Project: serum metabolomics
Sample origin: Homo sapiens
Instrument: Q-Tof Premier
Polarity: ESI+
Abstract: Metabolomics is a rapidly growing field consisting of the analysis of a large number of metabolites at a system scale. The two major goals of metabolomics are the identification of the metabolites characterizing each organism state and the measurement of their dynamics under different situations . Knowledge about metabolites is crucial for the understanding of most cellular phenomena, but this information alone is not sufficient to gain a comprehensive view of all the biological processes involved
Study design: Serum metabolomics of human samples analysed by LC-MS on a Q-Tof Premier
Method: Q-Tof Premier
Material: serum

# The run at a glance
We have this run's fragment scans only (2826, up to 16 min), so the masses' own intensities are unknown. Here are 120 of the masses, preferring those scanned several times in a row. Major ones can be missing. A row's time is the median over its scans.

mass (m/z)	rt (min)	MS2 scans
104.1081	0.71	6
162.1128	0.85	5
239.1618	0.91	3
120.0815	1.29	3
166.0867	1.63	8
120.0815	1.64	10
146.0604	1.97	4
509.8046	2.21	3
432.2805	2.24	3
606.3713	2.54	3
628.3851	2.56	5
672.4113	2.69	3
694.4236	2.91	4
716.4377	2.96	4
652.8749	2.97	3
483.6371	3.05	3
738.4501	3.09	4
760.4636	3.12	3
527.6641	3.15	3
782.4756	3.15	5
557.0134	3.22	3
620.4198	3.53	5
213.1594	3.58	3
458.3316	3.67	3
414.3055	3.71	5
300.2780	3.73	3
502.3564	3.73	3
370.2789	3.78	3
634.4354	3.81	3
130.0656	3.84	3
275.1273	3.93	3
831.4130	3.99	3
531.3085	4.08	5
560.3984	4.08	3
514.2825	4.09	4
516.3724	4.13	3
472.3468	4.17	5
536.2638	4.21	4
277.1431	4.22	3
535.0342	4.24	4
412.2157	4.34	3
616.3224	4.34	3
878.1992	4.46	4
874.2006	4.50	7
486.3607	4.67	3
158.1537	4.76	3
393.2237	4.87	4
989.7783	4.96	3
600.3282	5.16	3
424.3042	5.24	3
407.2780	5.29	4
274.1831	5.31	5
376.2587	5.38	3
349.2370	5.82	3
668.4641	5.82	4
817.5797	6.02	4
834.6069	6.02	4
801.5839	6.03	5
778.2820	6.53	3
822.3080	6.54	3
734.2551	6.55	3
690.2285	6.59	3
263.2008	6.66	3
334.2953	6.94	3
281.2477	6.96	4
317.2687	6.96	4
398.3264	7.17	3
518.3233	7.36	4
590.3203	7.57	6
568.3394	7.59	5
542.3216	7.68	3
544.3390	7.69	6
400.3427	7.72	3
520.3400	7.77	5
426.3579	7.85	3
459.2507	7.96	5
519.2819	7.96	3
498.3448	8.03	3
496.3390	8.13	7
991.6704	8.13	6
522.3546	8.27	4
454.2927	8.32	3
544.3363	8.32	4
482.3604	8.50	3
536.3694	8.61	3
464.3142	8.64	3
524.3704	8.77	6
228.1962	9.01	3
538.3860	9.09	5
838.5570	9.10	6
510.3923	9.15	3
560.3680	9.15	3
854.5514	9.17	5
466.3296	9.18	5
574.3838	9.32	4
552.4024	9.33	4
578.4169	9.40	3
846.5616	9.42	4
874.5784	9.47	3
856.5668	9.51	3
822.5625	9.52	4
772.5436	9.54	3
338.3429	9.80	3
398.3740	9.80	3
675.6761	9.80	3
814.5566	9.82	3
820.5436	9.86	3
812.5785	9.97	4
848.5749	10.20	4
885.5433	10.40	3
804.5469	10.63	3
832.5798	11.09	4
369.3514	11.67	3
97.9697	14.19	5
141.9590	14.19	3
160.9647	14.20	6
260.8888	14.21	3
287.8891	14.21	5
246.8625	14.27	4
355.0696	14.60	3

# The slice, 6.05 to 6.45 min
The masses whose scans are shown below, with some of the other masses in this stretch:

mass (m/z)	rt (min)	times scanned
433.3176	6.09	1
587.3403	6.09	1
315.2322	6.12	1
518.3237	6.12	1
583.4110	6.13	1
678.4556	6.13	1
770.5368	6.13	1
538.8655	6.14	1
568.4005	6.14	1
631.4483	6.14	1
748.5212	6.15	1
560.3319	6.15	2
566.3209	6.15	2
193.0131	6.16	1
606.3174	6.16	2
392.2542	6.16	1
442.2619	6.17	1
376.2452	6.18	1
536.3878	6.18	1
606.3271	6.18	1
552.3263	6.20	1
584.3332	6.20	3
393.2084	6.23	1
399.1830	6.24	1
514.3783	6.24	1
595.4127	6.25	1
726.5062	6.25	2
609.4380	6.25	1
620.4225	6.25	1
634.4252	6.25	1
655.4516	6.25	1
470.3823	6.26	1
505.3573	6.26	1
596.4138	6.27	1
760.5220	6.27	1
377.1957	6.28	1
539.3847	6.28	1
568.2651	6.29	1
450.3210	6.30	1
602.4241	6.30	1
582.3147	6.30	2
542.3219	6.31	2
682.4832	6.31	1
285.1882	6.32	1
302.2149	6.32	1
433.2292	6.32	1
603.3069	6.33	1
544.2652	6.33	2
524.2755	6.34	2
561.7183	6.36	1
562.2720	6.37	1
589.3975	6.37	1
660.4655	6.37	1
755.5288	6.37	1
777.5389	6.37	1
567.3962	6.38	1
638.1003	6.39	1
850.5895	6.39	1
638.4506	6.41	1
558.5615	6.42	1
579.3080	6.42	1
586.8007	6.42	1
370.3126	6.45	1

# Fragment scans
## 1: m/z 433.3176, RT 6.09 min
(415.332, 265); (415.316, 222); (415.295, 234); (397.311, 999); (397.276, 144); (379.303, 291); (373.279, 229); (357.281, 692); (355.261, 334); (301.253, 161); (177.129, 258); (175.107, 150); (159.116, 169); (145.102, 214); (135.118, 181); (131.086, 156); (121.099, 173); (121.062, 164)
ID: By mass alone: 145.102 C11H13+, 135.118 C10H15+.

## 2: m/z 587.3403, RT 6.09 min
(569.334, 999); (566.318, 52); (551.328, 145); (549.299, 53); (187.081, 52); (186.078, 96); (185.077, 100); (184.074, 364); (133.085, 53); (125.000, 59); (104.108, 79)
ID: Neutral losses: H2O to 569.334. By mass alone: 104.108 C5H14NO+.

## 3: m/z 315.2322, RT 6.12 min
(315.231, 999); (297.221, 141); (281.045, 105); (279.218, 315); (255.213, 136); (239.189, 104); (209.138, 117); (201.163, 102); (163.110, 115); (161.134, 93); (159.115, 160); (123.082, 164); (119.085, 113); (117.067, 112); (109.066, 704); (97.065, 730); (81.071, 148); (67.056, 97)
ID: Fragment formulas: 123.082 C8H11O+, 109.066 C7H9O+, 97.065 C6H9O+, 81.071 C6H9+. Composition C21H31O2+; not identified further. Class: Steroids and steroid derivatives.
Ranked candidates for C21H30O2 [M+H]+:
- CCC12CCC3C(CCC4=CC(=O)CCC43C)C1C=CCC2O (0.07)
- CC12CCC(=O)C=C1CCC1C2CCC2(C)C1CCC21CC1O (0.06)
- CCC12OC1CC1C3CCC4=CC(=O)CCC4(C)C3CCC12C (0.03)
- Progesterone, CC(=O)C1CCC2C3CC=C4CC(=O)CCC4(C)C3CCC12C (0.03)
- not listed (0.81)

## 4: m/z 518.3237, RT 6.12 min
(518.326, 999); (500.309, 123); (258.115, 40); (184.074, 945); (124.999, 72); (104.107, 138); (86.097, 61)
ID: Fragments are those of a lysophosphatidylcholine. Mass fits LPC 18:3, C26H48NO7P, as [M+H]+.

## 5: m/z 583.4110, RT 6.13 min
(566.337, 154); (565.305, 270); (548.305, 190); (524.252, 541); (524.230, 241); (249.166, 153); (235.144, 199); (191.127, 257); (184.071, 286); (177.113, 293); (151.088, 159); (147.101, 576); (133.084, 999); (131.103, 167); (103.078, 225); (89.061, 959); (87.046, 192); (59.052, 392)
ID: By mass alone: 89.061 C4H9O2+.

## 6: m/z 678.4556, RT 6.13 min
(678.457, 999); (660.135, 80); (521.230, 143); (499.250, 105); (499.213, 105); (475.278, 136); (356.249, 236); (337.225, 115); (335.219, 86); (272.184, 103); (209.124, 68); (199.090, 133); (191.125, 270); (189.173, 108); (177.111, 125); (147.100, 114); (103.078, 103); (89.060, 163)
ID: By mass alone: 89.060 C4H9O2+.

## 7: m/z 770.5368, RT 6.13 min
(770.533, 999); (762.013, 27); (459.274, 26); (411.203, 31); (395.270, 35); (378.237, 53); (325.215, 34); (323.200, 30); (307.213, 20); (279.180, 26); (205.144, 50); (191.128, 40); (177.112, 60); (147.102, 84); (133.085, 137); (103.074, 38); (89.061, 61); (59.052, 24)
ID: By mass alone: 89.061 C4H9O2+.

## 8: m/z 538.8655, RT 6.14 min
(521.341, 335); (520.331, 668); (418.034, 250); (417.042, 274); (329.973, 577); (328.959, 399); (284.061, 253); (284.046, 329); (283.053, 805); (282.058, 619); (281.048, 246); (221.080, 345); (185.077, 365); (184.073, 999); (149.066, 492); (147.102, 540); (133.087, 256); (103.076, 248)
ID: Unassigned.

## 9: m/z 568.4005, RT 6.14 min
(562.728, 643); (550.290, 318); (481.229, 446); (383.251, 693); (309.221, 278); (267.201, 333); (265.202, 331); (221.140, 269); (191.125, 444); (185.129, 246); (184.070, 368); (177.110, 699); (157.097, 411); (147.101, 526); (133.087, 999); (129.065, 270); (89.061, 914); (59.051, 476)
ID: By mass alone: 89.061 C4H9O2+.

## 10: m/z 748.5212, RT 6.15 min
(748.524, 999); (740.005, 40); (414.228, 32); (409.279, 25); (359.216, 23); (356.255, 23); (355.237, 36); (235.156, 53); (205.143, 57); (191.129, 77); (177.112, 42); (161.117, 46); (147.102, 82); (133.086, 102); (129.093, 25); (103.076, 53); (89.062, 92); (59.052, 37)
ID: No confident match or formula.

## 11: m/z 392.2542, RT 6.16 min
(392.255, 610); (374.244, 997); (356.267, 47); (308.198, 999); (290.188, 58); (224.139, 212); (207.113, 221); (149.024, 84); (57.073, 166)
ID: Ion C21H34N3O4+, likely [M+H]+ of C21H33N3O4; structure open. Class: Benzene and substituted derivatives.
Ranked candidates for C21H33N3O4 [M+H]+:
- CC(C)(C)C(=O)Nc1cc(NC(=O)C(C)(C)C)c(O)c(NC(=O)C(C)(C)C)c1 (in silico) (0.04)
- CC(C)CC(=O)Nc1cc(NC(=O)CC(C)C)c(O)c(NC(=O)CC(C)C)c1 (in silico) (0.04)
- CCCCC(=O)Nc1cc(NC(=O)CCCC)c(O)c(NC(=O)CCCC)c1 (in silico) (0.03)
- not listed (0.89)

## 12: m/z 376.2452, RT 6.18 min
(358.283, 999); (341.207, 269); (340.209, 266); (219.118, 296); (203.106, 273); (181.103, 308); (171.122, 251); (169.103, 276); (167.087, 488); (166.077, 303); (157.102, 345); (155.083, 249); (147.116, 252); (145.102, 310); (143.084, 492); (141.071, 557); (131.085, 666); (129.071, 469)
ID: By mass alone: 169.103 C13H13+, 157.102 C12H13+, 145.102 C11H13+, 141.071 C11H9+, 129.071 C10H9+.

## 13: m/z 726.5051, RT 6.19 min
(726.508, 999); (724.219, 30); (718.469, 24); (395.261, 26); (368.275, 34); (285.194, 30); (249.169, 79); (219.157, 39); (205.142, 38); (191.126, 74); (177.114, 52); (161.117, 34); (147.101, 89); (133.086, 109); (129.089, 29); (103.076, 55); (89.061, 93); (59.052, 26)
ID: Tentatively the lipid PC 32:4 (C40H72NO8P, [M+H]+).

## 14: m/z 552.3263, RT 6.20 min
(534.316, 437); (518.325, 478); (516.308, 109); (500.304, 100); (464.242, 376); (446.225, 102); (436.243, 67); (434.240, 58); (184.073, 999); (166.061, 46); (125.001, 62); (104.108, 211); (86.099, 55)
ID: Ion C26H51NO9P+, likely [M+H]+ of C26H50NO9P; structure open. Class: Glycerophospholipids.

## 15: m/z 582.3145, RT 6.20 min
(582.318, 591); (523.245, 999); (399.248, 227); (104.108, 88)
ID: Likely the lipid PC 20:3 (C28H50NO8P, [M+Na]+).

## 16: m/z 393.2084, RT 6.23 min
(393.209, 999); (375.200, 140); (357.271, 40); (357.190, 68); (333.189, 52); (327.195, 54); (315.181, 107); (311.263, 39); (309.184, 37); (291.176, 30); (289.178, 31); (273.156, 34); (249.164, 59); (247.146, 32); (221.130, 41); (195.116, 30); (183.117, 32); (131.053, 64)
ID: Neutral losses: H2O to 375.200, 2 H2O to 357.190, C2H4O2 to 333.189.

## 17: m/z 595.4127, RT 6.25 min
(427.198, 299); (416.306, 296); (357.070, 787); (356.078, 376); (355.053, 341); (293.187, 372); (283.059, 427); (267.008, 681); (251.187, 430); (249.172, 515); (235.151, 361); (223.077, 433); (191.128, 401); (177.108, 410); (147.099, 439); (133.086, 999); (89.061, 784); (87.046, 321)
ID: By mass alone: 89.061 C4H9O2+.

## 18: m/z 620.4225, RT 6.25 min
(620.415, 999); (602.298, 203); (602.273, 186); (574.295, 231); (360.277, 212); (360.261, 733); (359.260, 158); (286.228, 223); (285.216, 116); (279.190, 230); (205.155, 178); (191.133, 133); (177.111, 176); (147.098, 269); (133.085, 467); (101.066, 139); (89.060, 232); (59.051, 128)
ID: By mass alone: 89.060 C4H9O2+, 59.051 C3H7O+.

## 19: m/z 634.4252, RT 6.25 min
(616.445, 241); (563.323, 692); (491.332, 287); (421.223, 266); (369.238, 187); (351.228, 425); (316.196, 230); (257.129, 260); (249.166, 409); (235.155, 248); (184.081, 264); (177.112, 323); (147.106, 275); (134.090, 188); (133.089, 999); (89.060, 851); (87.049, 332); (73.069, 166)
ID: By mass alone: 89.060 C4H9O2+.

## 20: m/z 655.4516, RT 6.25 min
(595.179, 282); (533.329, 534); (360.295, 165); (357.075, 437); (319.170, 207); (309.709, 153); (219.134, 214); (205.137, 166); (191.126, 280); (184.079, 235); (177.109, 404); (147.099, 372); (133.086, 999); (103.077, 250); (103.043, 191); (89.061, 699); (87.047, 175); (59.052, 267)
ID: By mass alone: 103.077 C5H11O2+, 89.061 C4H9O2+.

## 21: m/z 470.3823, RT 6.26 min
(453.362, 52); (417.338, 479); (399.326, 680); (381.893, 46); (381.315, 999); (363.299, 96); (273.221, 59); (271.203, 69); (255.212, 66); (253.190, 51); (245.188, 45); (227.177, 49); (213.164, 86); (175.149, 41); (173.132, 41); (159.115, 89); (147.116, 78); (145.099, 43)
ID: Ion C27H52NO5+, likely [M+NH4]+ of C27H48O5; structure open. Class: Steroids and steroid derivatives.
Ranked candidates for C27H48O5 [M+NH4]+:
- 5beta-Bufol, CC(CCCC(C)(O)CO)C1CCC2C3C(O)CC4CC(O)CCC4(C)C3CC(O)C12C (0.14)
- 5b-Cholestane-3a,7a,12a,24,25-pentol, CC(CCC(O)C(C)(C)O)C1CCC2C3C(O)CC4CC(O)CCC4(C)C3CC(O)C12C (0.08)
- 5b-Cholestane-3a,7a,12a,23R,25-pentol, CC(CC(O)CC(C)(C)O)C1CCC2C3C(O)CC4CC(O)CCC4(C)C3CC(O)C12C (0.05)
- 5beta-cholestane-3alpha,7alpha,12alpha,24,26-pentol, CC(CO)C(O)CCC(C)C1CCC2C3C(O)CC4CC(O)CCC4(C)C3CC(O)C12C (0.04)
- not listed (0.69)

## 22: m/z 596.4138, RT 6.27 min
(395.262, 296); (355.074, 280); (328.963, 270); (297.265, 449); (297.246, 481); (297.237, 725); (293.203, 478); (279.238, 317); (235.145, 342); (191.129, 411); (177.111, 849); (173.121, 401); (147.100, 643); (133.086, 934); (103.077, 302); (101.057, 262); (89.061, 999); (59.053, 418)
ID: By mass alone: 103.077 C5H11O2+, 89.061 C4H9O2+.

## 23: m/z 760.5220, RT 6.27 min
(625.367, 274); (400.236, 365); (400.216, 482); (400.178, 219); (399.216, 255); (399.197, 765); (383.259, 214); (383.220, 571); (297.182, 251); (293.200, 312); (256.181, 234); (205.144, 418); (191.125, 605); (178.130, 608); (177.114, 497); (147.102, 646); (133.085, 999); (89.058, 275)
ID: Ion formula probably C40H74NO12+.

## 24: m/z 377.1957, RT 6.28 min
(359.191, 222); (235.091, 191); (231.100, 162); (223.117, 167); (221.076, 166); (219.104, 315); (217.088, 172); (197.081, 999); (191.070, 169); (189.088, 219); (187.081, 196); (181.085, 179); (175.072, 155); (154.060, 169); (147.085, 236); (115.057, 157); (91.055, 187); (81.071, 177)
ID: Ion formula probably C21H29O6+.

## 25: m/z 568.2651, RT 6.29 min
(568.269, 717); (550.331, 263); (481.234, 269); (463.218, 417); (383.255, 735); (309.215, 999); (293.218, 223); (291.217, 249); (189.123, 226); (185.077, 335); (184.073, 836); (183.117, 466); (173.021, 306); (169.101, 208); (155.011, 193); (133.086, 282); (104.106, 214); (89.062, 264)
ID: By mass alone: 104.106 C5H14NO+.

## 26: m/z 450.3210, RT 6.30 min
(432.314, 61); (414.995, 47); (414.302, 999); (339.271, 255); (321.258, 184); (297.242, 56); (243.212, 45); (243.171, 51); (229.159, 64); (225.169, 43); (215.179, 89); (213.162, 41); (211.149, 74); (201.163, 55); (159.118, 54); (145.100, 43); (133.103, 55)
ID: Glycoursodeoxycholic acid, CC(CCC(=O)NCC(=O)O)C1CCC2C3C(O)CC4CC(O)CCC4(C)C3CCC12C or a close isomer (C26H43NO5, [M+H]+). Class: Steroids and steroid derivatives.

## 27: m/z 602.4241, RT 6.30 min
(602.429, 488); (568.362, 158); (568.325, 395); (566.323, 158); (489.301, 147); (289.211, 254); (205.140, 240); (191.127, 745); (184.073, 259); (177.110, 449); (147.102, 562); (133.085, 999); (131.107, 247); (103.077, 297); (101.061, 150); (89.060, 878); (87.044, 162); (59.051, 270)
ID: By mass alone: 89.060 C4H9O2+, 87.044 C4H7O2+.

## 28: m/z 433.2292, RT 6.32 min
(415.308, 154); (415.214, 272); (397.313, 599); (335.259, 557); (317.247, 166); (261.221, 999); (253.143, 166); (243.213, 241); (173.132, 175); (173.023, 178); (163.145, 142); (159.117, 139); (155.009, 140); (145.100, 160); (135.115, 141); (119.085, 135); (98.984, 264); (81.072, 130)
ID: By mass alone: 159.117 C12H15+, 81.072 C6H9+.

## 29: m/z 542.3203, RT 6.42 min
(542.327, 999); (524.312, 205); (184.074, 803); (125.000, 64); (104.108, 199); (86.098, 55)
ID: lysophosphatidylcholine; LPC 20:5; C28H48NO7P; [M+H]+.

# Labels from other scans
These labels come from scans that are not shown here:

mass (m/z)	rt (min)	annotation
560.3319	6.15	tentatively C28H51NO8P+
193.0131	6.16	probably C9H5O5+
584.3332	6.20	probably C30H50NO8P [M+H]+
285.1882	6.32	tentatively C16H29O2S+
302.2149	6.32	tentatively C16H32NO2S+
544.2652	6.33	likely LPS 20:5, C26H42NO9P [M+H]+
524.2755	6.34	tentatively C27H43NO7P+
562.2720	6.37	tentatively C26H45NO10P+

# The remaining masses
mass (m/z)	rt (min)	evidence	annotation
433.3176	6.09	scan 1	unknown
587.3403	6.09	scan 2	unknown
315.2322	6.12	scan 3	C21H31O2+
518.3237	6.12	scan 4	LPC 18:3, C26H48NO7P [M+H]+
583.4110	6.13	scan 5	unknown
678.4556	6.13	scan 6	unknown
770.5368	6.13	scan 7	unknown
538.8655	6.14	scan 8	unknown
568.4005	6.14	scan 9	unknown
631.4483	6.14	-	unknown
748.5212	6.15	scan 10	unknown
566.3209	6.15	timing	probably [M+H-H2O]+ of the molecule that gives 584.3332 (C30H50NO8P)
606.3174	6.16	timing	probably [M+Na]+ of the molecule that gives 584.3332 (C30H50NO8P)
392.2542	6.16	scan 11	probably C21H33N3O4 [M+H]+
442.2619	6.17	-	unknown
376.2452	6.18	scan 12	unknown
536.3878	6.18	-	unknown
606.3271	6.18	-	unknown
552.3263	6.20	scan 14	probably C26H50NO9P [M+H]+
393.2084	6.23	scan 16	unknown
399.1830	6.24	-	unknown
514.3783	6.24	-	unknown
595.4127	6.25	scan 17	unknown
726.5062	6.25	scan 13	tentatively PC 32:4, C40H72NO8P [M+H]+
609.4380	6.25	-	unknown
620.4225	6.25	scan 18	unknown
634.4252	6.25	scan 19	unknown
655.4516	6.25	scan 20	unknown
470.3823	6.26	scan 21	probably C27H48O5 [M+NH4]+
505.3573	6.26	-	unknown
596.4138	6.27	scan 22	unknown
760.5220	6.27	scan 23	tentatively C40H74NO12+
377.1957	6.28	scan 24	tentatively C21H29O6+
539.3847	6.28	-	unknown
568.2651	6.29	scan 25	unknown
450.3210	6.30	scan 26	Glycoursodeoxycholic acid or an isomer, C26H43NO5 [M+H]+
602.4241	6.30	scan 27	unknown
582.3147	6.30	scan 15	likely PC 20:3, C28H50NO8P [M+Na]+
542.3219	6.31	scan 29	LPC 20:5, C28H48NO7P [M+H]+
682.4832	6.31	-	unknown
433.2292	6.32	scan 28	unknown
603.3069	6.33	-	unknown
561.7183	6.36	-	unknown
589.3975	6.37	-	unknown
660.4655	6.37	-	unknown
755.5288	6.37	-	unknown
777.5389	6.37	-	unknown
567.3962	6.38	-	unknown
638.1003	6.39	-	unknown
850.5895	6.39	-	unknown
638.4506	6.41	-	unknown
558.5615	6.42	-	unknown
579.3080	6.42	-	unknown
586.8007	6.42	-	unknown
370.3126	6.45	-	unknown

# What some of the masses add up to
- At 6.20 min, 3 masses probably come from one molecule, C30H50NO8P: 584.3332 [M+H]+, 606.3174 [M+Na]+ and 566.3209 [M+H-H2O]+.